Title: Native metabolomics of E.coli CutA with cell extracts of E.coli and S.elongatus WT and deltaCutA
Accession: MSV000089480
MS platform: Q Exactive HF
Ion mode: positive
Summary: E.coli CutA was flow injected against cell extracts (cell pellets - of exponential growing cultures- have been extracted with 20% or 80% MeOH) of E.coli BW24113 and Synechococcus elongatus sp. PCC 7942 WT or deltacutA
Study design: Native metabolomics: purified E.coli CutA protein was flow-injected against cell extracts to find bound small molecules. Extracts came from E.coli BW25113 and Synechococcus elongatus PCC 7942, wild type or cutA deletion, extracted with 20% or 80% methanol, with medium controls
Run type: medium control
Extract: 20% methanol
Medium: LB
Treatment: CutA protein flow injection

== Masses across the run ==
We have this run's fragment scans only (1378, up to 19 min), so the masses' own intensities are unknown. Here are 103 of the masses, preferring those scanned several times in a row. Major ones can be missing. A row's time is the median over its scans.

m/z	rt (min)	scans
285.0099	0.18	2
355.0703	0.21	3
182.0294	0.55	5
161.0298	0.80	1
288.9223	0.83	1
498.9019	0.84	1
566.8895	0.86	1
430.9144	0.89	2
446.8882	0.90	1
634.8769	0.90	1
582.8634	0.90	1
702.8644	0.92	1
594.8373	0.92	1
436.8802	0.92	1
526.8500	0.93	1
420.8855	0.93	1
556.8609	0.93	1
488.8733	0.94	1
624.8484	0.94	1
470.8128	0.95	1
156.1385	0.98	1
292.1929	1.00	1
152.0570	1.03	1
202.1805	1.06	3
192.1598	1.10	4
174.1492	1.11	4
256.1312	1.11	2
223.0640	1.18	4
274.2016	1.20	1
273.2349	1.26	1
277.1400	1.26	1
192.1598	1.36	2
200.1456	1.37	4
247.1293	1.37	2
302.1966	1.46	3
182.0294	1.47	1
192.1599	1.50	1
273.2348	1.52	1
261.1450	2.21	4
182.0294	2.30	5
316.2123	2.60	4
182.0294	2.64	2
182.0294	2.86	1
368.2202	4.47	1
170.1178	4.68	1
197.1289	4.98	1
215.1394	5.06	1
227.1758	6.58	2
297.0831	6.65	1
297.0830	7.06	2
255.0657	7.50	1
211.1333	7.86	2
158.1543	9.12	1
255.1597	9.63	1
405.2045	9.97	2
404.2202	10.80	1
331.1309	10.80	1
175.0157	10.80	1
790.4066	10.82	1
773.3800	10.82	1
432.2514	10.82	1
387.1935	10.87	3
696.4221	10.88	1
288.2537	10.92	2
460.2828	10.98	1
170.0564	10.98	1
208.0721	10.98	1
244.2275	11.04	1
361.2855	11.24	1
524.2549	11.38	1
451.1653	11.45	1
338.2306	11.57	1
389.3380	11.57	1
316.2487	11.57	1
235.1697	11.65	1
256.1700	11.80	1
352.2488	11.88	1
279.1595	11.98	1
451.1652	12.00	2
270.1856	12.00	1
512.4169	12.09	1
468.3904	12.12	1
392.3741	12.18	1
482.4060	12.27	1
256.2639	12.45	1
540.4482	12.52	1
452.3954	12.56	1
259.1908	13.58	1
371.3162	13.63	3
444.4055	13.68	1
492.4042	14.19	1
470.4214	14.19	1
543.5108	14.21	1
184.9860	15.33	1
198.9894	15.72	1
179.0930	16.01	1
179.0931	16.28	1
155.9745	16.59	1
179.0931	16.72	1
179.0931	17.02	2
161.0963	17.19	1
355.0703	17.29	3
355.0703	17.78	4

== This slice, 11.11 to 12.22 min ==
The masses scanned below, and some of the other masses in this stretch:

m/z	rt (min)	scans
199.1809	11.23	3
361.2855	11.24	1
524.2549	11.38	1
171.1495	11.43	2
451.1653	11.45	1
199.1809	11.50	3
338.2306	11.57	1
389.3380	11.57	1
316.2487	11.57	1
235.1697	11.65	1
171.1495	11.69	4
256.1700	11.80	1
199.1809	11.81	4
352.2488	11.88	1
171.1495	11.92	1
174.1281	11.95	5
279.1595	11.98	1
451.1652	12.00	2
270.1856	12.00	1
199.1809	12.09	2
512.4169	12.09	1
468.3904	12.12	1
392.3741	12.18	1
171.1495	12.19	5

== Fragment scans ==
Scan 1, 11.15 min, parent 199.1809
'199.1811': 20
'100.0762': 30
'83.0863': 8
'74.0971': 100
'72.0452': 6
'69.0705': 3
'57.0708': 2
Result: C11H23N2O+; most likely C11H22N2O as [M+H]+. No structure assigned.
Structure candidates for C11H22N2O [M+H]+, most likely first:
  3-cyclohexyl-1,1-diethylurea, CCN(CC)C(=O)NC1CCCCC1 (0.20)
  something else (0.80)
Annotated peaks:
  199.1811 = C11H23N2O+ (precursor)
  100.0762 = C5H10NO+ (loss of C6H13N)
  83.0863 = C6H11+
  74.0971 = C4H12N+
  72.0452 = C3H6NO+

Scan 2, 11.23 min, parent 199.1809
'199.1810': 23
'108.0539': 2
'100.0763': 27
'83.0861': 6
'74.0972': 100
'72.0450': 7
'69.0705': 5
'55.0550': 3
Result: C11H23N2O+; most likely C11H22N2O as [M+H]+. No structure assigned.
Structure candidates for C11H22N2O [M+H]+, most likely first:
  3-cyclohexyl-1,1-diethylurea, CCN(CC)C(=O)NC1CCCCC1 (0.20)
  something else (0.80)
Annotated peaks:
  199.1810 = C11H23N2O+ (precursor)
  100.0763 = C5H10NO+ (loss of C6H13N)
  83.0861 = C6H11+
  74.0972 = C4H12N+
  72.0450 = C3H6NO+
  69.0705 = C5H9+

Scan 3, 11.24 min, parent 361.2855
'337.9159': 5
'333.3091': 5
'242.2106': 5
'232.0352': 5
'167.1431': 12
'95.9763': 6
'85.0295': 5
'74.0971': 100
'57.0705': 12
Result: Formula candidates: C22H37N2O2+, score 0.73. If right, neutral C22H36N2O2, [M+H]+. Assuming C22H37N2O2+: peaks explained: 167.1431 C11H19O+, 85.0295 C4H5O2+, 74.0971 C4H12N+, 57.0705 C4H9+. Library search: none.

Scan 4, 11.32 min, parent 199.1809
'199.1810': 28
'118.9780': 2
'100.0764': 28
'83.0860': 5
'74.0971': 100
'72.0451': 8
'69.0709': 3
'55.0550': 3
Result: C11H23N2O+; most likely C11H22N2O as [M+H]+. No structure assigned. Class: Organic carbonic acids and derivatives.
Structure candidates for C11H22N2O [M+H]+, most likely first:
  3-cyclohexyl-1,1-diethylurea, CCN(CC)C(=O)NC1CCCCC1 (0.20)
  something else (0.80)
Annotated peaks:
  199.1810 = C11H23N2O+ (precursor)
  100.0764 = C5H10NO+ (loss of C6H13N)
  83.0860 = C6H11+
  74.0971 = C4H12N+
  72.0451 = C3H6NO+

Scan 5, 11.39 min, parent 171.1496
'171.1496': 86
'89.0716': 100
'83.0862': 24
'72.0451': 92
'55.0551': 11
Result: C9H19N2O+; most likely C9H18N2O as [M+H]+. No structure assigned.
Structure candidates for C9H18N2O [M+H]+, most likely first:
  3-Cyclohexyl-1,1-dimethylurea, CN(C)C(=O)NC1CCCCC1 (0.28)
  something else (0.72)
Annotated peaks:
  171.1496 = C9H19N2O+ (precursor)
  89.0716 = C3H9N2O+ (loss of C6H10)
  83.0862 = C6H11+ (loss of C3H8N2O)
  72.0451 = C3H6NO+ (loss of C6H13N)
  55.0551 = C4H7+

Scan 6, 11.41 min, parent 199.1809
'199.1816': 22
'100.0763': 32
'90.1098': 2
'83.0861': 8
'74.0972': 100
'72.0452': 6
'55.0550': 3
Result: C11H23N2O+; most likely C11H22N2O as [M+H]+. No structure assigned. Class: Organic carbonic acids and derivatives.
Structure candidates for C11H22N2O [M+H]+, most likely first:
  3-cyclohexyl-1,1-diethylurea, CCN(CC)C(=O)NC1CCCCC1 (0.20)
  something else (0.80)
Annotated peaks:
  199.1816 = C11H23N2O+ (precursor)
  100.0763 = C5H10NO+ (loss of C6H13N)
  83.0861 = C6H11+
  74.0972 = C4H12N+
  72.0452 = C3H6NO+

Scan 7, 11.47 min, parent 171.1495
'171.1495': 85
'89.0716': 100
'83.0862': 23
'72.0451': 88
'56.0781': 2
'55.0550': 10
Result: C9H19N2O+; most likely C9H18N2O as [M+H]+. No structure assigned.
Structure candidates for C9H18N2O [M+H]+, most likely first:
  3-Cyclohexyl-1,1-dimethylurea, CN(C)C(=O)NC1CCCCC1 (0.28)
  something else (0.72)
Annotated peaks:
  171.1495 = C9H19N2O+ (precursor)
  89.0716 = C3H9N2O+ (loss of C6H10)
  83.0862 = C6H11+ (loss of C3H8N2O)
  72.0451 = C3H6NO+ (loss of C6H13N)
  55.0550 = C4H7+

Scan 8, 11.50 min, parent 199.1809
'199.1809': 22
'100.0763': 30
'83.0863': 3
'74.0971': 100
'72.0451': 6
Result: C11H23N2O+; most likely C11H22N2O as [M+H]+. No structure assigned. Class: Organic carbonic acids and derivatives.
Structure candidates for C11H22N2O [M+H]+, most likely first:
  3-cyclohexyl-1,1-diethylurea, CCN(CC)C(=O)NC1CCCCC1 (0.20)
  something else (0.80)
Annotated peaks:
  199.1809 = C11H23N2O+ (precursor)
  100.0763 = C5H10NO+ (loss of C6H13N)
  74.0971 = C4H12N+
  72.0451 = C3H6NO+

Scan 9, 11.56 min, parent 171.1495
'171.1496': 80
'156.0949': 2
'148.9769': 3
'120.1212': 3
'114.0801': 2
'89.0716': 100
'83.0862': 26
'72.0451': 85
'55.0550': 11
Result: C9H19N2O+; most likely C9H18N2O as [M+H]+. No structure assigned.
Structure candidates for C9H18N2O [M+H]+, most likely first:
  3-Cyclohexyl-1,1-dimethylurea, CN(C)C(=O)NC1CCCCC1 (0.28)
  something else (0.72)
Annotated peaks:
  171.1496 = C9H19N2O+ (precursor)
  89.0716 = C3H9N2O+ (loss of C6H10)
  83.0862 = C6H11+ (loss of C3H8N2O)
  72.0451 = C3H6NO+ (loss of C6H13N)
  55.0550 = C4H7+

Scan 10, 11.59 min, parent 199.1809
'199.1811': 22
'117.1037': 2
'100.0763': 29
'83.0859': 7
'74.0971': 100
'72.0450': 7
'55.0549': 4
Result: C11H23N2O+; most likely C11H22N2O as [M+H]+. No structure assigned. Class: Organic carbonic acids and derivatives.
Structure candidates for C11H22N2O [M+H]+, most likely first:
  3-cyclohexyl-1,1-diethylurea, CCN(CC)C(=O)NC1CCCCC1 (0.20)
  something else (0.80)
Annotated peaks:
  199.1811 = C11H23N2O+ (precursor)
  100.0763 = C5H10NO+ (loss of C6H13N)
  83.0859 = C6H11+
  74.0971 = C4H12N+
  72.0450 = C3H6NO+
  55.0549 = C4H7+

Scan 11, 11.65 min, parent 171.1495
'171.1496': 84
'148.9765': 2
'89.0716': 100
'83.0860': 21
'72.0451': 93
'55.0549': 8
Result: C9H19N2O+; most likely C9H18N2O as [M+H]+. No structure assigned.
Structure candidates for C9H18N2O [M+H]+, most likely first:
  3-Cyclohexyl-1,1-dimethylurea, CN(C)C(=O)NC1CCCCC1 (0.28)
  something else (0.72)
Annotated peaks:
  171.1496 = C9H19N2O+ (precursor)
  89.0716 = C3H9N2O+ (loss of C6H10)
  83.0860 = C6H11+ (loss of C3H8N2O)
  72.0451 = C3H6NO+ (loss of C6H13N)
  55.0549 = C4H7+

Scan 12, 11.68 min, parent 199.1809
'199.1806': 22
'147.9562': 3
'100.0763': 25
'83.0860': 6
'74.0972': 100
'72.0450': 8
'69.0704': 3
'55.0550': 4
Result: C11H23N2O+; most likely C11H22N2O as [M+H]+. No structure assigned. Class: Organic carbonic acids and derivatives.
Structure candidates for C11H22N2O [M+H]+, most likely first:
  3-cyclohexyl-1,1-diethylurea, CCN(CC)C(=O)NC1CCCCC1 (0.20)
  something else (0.80)
Annotated peaks:
  199.1806 = C11H23N2O+ (precursor)
  100.0763 = C5H10NO+ (loss of C6H13N)
  83.0860 = C6H11+
  74.0972 = C4H12N+
  72.0450 = C3H6NO+

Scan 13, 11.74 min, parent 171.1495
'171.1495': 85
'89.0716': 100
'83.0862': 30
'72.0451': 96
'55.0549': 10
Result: C9H19N2O+; most likely C9H18N2O as [M+H]+. No structure assigned.
Structure candidates for C9H18N2O [M+H]+, most likely first:
  3-Cyclohexyl-1,1-dimethylurea, CN(C)C(=O)NC1CCCCC1 (0.28)
  something else (0.72)
Annotated peaks:
  171.1495 = C9H19N2O+ (precursor)
  89.0716 = C3H9N2O+ (loss of C6H10)
  83.0862 = C6H11+ (loss of C3H8N2O)
  72.0451 = C3H6NO+ (loss of C6H13N)
  55.0549 = C4H7+

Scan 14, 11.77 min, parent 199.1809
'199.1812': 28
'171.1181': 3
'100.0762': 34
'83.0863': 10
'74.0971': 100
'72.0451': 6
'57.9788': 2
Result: C11H23N2O+; most likely C11H22N2O as [M+H]+. No structure assigned. Class: Organic carbonic acids and derivatives.
Structure candidates for C11H22N2O [M+H]+, most likely first:
  3-cyclohexyl-1,1-diethylurea, CCN(CC)C(=O)NC1CCCCC1 (0.20)
  something else (0.80)
Annotated peaks:
  199.1812 = C11H23N2O+ (precursor)
  100.0762 = C5H10NO+ (loss of C6H13N)
  83.0863 = C6H11+
  74.0971 = C4H12N+
  72.0451 = C3H6NO+

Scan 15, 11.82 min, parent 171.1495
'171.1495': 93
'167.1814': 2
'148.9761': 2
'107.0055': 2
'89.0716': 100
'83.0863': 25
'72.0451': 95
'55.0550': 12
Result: C9H19N2O+; most likely C9H18N2O as [M+H]+. No structure assigned.
Structure candidates for C9H18N2O [M+H]+, most likely first:
  3-Cyclohexyl-1,1-dimethylurea, CN(C)C(=O)NC1CCCCC1 (0.28)
  something else (0.72)
Annotated peaks:
  171.1495 = C9H19N2O+ (precursor)
  89.0716 = C3H9N2O+ (loss of C6H10)
  83.0863 = C6H11+ (loss of C3H8N2O)
  72.0451 = C3H6NO+ (loss of C6H13N)
  55.0550 = C4H7+

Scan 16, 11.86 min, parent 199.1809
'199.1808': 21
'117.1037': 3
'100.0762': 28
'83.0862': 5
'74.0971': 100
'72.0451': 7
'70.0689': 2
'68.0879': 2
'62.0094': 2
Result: C11H23N2O+; most likely C11H22N2O as [M+H]+. No structure assigned. Class: Organic carbonic acids and derivatives.
Structure candidates for C11H22N2O [M+H]+, most likely first:
  3-cyclohexyl-1,1-diethylurea, CCN(CC)C(=O)NC1CCCCC1 (0.20)
  something else (0.80)
Annotated peaks:
  199.1808 = C11H23N2O+ (precursor)
  100.0762 = C5H10NO+ (loss of C6H13N)
  83.0862 = C6H11+
  74.0971 = C4H12N+
  72.0451 = C3H6NO+

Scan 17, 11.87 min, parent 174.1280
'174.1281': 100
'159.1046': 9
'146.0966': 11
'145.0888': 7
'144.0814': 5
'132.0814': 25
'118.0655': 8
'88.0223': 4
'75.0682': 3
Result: Tentative: 2,2,4-Trimethyl-1,2-dihydroquinoline (C12H15N, [M+H]+), C1(C)=CC(C)(C)Nc2ccccc21, or a close isomer.
Annotated peaks:
  174.1281 = C12H16N+ (precursor)
  159.1046 = C11H13N+•
  145.0888 = C10H11N+•
  144.0814 = C10H10N+ (loss of C2H6)
  132.0814 = C9H10N+ (loss of C3H6)
  118.0655 = C8H8N+ (loss of C4H8)

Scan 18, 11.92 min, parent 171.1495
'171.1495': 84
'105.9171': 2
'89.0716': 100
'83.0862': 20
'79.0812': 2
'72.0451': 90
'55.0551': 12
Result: C9H19N2O+; most likely C9H18N2O as [M+H]+. No structure assigned.
Structure candidates for C9H18N2O [M+H]+, most likely first:
  3-Cyclohexyl-1,1-dimethylurea, CN(C)C(=O)NC1CCCCC1 (0.28)
  something else (0.72)
Annotated peaks:
  171.1495 = C9H19N2O+ (precursor)
  89.0716 = C3H9N2O+ (loss of C6H10)
  83.0862 = C6H11+ (loss of C3H8N2O)
  72.0451 = C3H6NO+ (loss of C6H13N)
  55.0551 = C4H7+

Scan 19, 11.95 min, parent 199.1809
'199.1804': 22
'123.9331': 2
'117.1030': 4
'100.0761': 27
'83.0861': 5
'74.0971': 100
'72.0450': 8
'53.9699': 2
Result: C11H23N2O+; most likely C11H22N2O as [M+H]+. No structure assigned. Class: Organic carbonic acids and derivatives.
Structure candidates for C11H22N2O [M+H]+, most likely first:
  3-cyclohexyl-1,1-diethylurea, CCN(CC)C(=O)NC1CCCCC1 (0.20)
  something else (0.80)
Annotated peaks:
  199.1804 = C11H23N2O+ (precursor)
  100.0761 = C5H10NO+ (loss of C6H13N)
  83.0861 = C6H11+
  74.0971 = C4H12N+
  72.0450 = C3H6NO+

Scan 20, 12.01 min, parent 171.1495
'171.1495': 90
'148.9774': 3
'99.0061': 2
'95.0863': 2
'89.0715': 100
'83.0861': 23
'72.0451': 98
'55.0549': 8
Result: C9H19N2O+; most likely C9H18N2O as [M+H]+. No structure assigned.
Structure candidates for C9H18N2O [M+H]+, most likely first:
  3-Cyclohexyl-1,1-dimethylurea, CN(C)C(=O)NC1CCCCC1 (0.28)
  something else (0.72)
Annotated peaks:
  171.1495 = C9H19N2O+ (precursor)
  89.0715 = C3H9N2O+ (loss of C6H10)
  83.0861 = C6H11+ (loss of C3H8N2O)
  72.0451 = C3H6NO+ (loss of C6H13N)
  55.0549 = C4H7+

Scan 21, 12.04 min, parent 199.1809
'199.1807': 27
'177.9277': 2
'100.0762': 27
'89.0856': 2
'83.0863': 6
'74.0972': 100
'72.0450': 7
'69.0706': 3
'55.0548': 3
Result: C11H23N2O+; most likely C11H22N2O as [M+H]+. No structure assigned.
Structure candidates for C11H22N2O [M+H]+, most likely first:
  3-cyclohexyl-1,1-diethylurea, CCN(CC)C(=O)NC1CCCCC1 (0.20)
  something else (0.80)
Annotated peaks:
  199.1807 = C11H23N2O+ (precursor)
  100.0762 = C5H10NO+ (loss of C6H13N)
  83.0863 = C6H11+
  74.0972 = C4H12N+
  72.0450 = C3H6NO+

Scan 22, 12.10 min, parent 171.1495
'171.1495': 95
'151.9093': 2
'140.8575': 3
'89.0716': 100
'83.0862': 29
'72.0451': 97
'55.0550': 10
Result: C9H19N2O+; most likely C9H18N2O as [M+H]+. No structure assigned.
Structure candidates for C9H18N2O [M+H]+, most likely first:
  3-Cyclohexyl-1,1-dimethylurea, CN(C)C(=O)NC1CCCCC1 (0.28)
  something else (0.72)
Annotated peaks:
  171.1495 = C9H19N2O+ (precursor)
  89.0716 = C3H9N2O+ (loss of C6H10)
  83.0862 = C6H11+ (loss of C3H8N2O)
  72.0451 = C3H6NO+ (loss of C6H13N)
  55.0550 = C4H7+

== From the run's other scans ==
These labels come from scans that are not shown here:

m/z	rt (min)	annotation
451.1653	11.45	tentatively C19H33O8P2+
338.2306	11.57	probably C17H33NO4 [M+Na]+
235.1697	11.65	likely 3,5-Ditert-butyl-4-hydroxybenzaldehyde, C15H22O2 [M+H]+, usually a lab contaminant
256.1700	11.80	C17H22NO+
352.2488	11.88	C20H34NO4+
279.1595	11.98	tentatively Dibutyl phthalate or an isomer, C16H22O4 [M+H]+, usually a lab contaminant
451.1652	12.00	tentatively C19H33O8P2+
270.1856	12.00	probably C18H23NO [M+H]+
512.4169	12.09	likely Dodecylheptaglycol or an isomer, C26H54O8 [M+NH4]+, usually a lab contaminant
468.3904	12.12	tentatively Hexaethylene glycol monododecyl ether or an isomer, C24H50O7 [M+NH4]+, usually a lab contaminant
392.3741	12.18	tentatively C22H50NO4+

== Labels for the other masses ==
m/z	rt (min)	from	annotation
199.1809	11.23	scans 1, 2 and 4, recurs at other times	probably C11H22N2O [M+H]+ (perhaps background, or a peak's tail)
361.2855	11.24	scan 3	not assigned
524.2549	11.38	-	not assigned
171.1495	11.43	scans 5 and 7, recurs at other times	probably C9H18N2O [M+H]+ (perhaps background, or a peak's tail)
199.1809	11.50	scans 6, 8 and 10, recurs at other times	probably C11H22N2O [M+H]+ (perhaps background, or a peak's tail)
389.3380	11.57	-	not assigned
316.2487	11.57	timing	probably [M+H]+ of the molecule that gives 338.2306 (C17H33NO4)
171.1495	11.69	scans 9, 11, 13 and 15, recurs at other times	probably C9H18N2O [M+H]+ (perhaps background, or a peak's tail)
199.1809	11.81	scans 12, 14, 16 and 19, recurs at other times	probably C11H22N2O [M+H]+ (perhaps background, or a peak's tail)
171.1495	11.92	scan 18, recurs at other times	probably C9H18N2O [M+H]+ (perhaps background, or a peak's tail)
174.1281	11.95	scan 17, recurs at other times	tentatively 2,2,4-Trimethyl-1,2-dihydroquinoline or an isomer, C12H15N [M+H]+, usually a lab contaminant (perhaps background, or a peak's tail)
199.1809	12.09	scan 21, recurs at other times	probably C11H22N2O [M+H]+ (perhaps background, or a peak's tail)
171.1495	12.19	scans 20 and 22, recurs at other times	probably C9H18N2O [M+H]+ (perhaps background, or a peak's tail)

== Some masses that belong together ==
- At 11.57 min, 2 masses probably come from one molecule, C17H33NO4: 338.2306 [M+Na]+ and 316.2487 [M+H]+.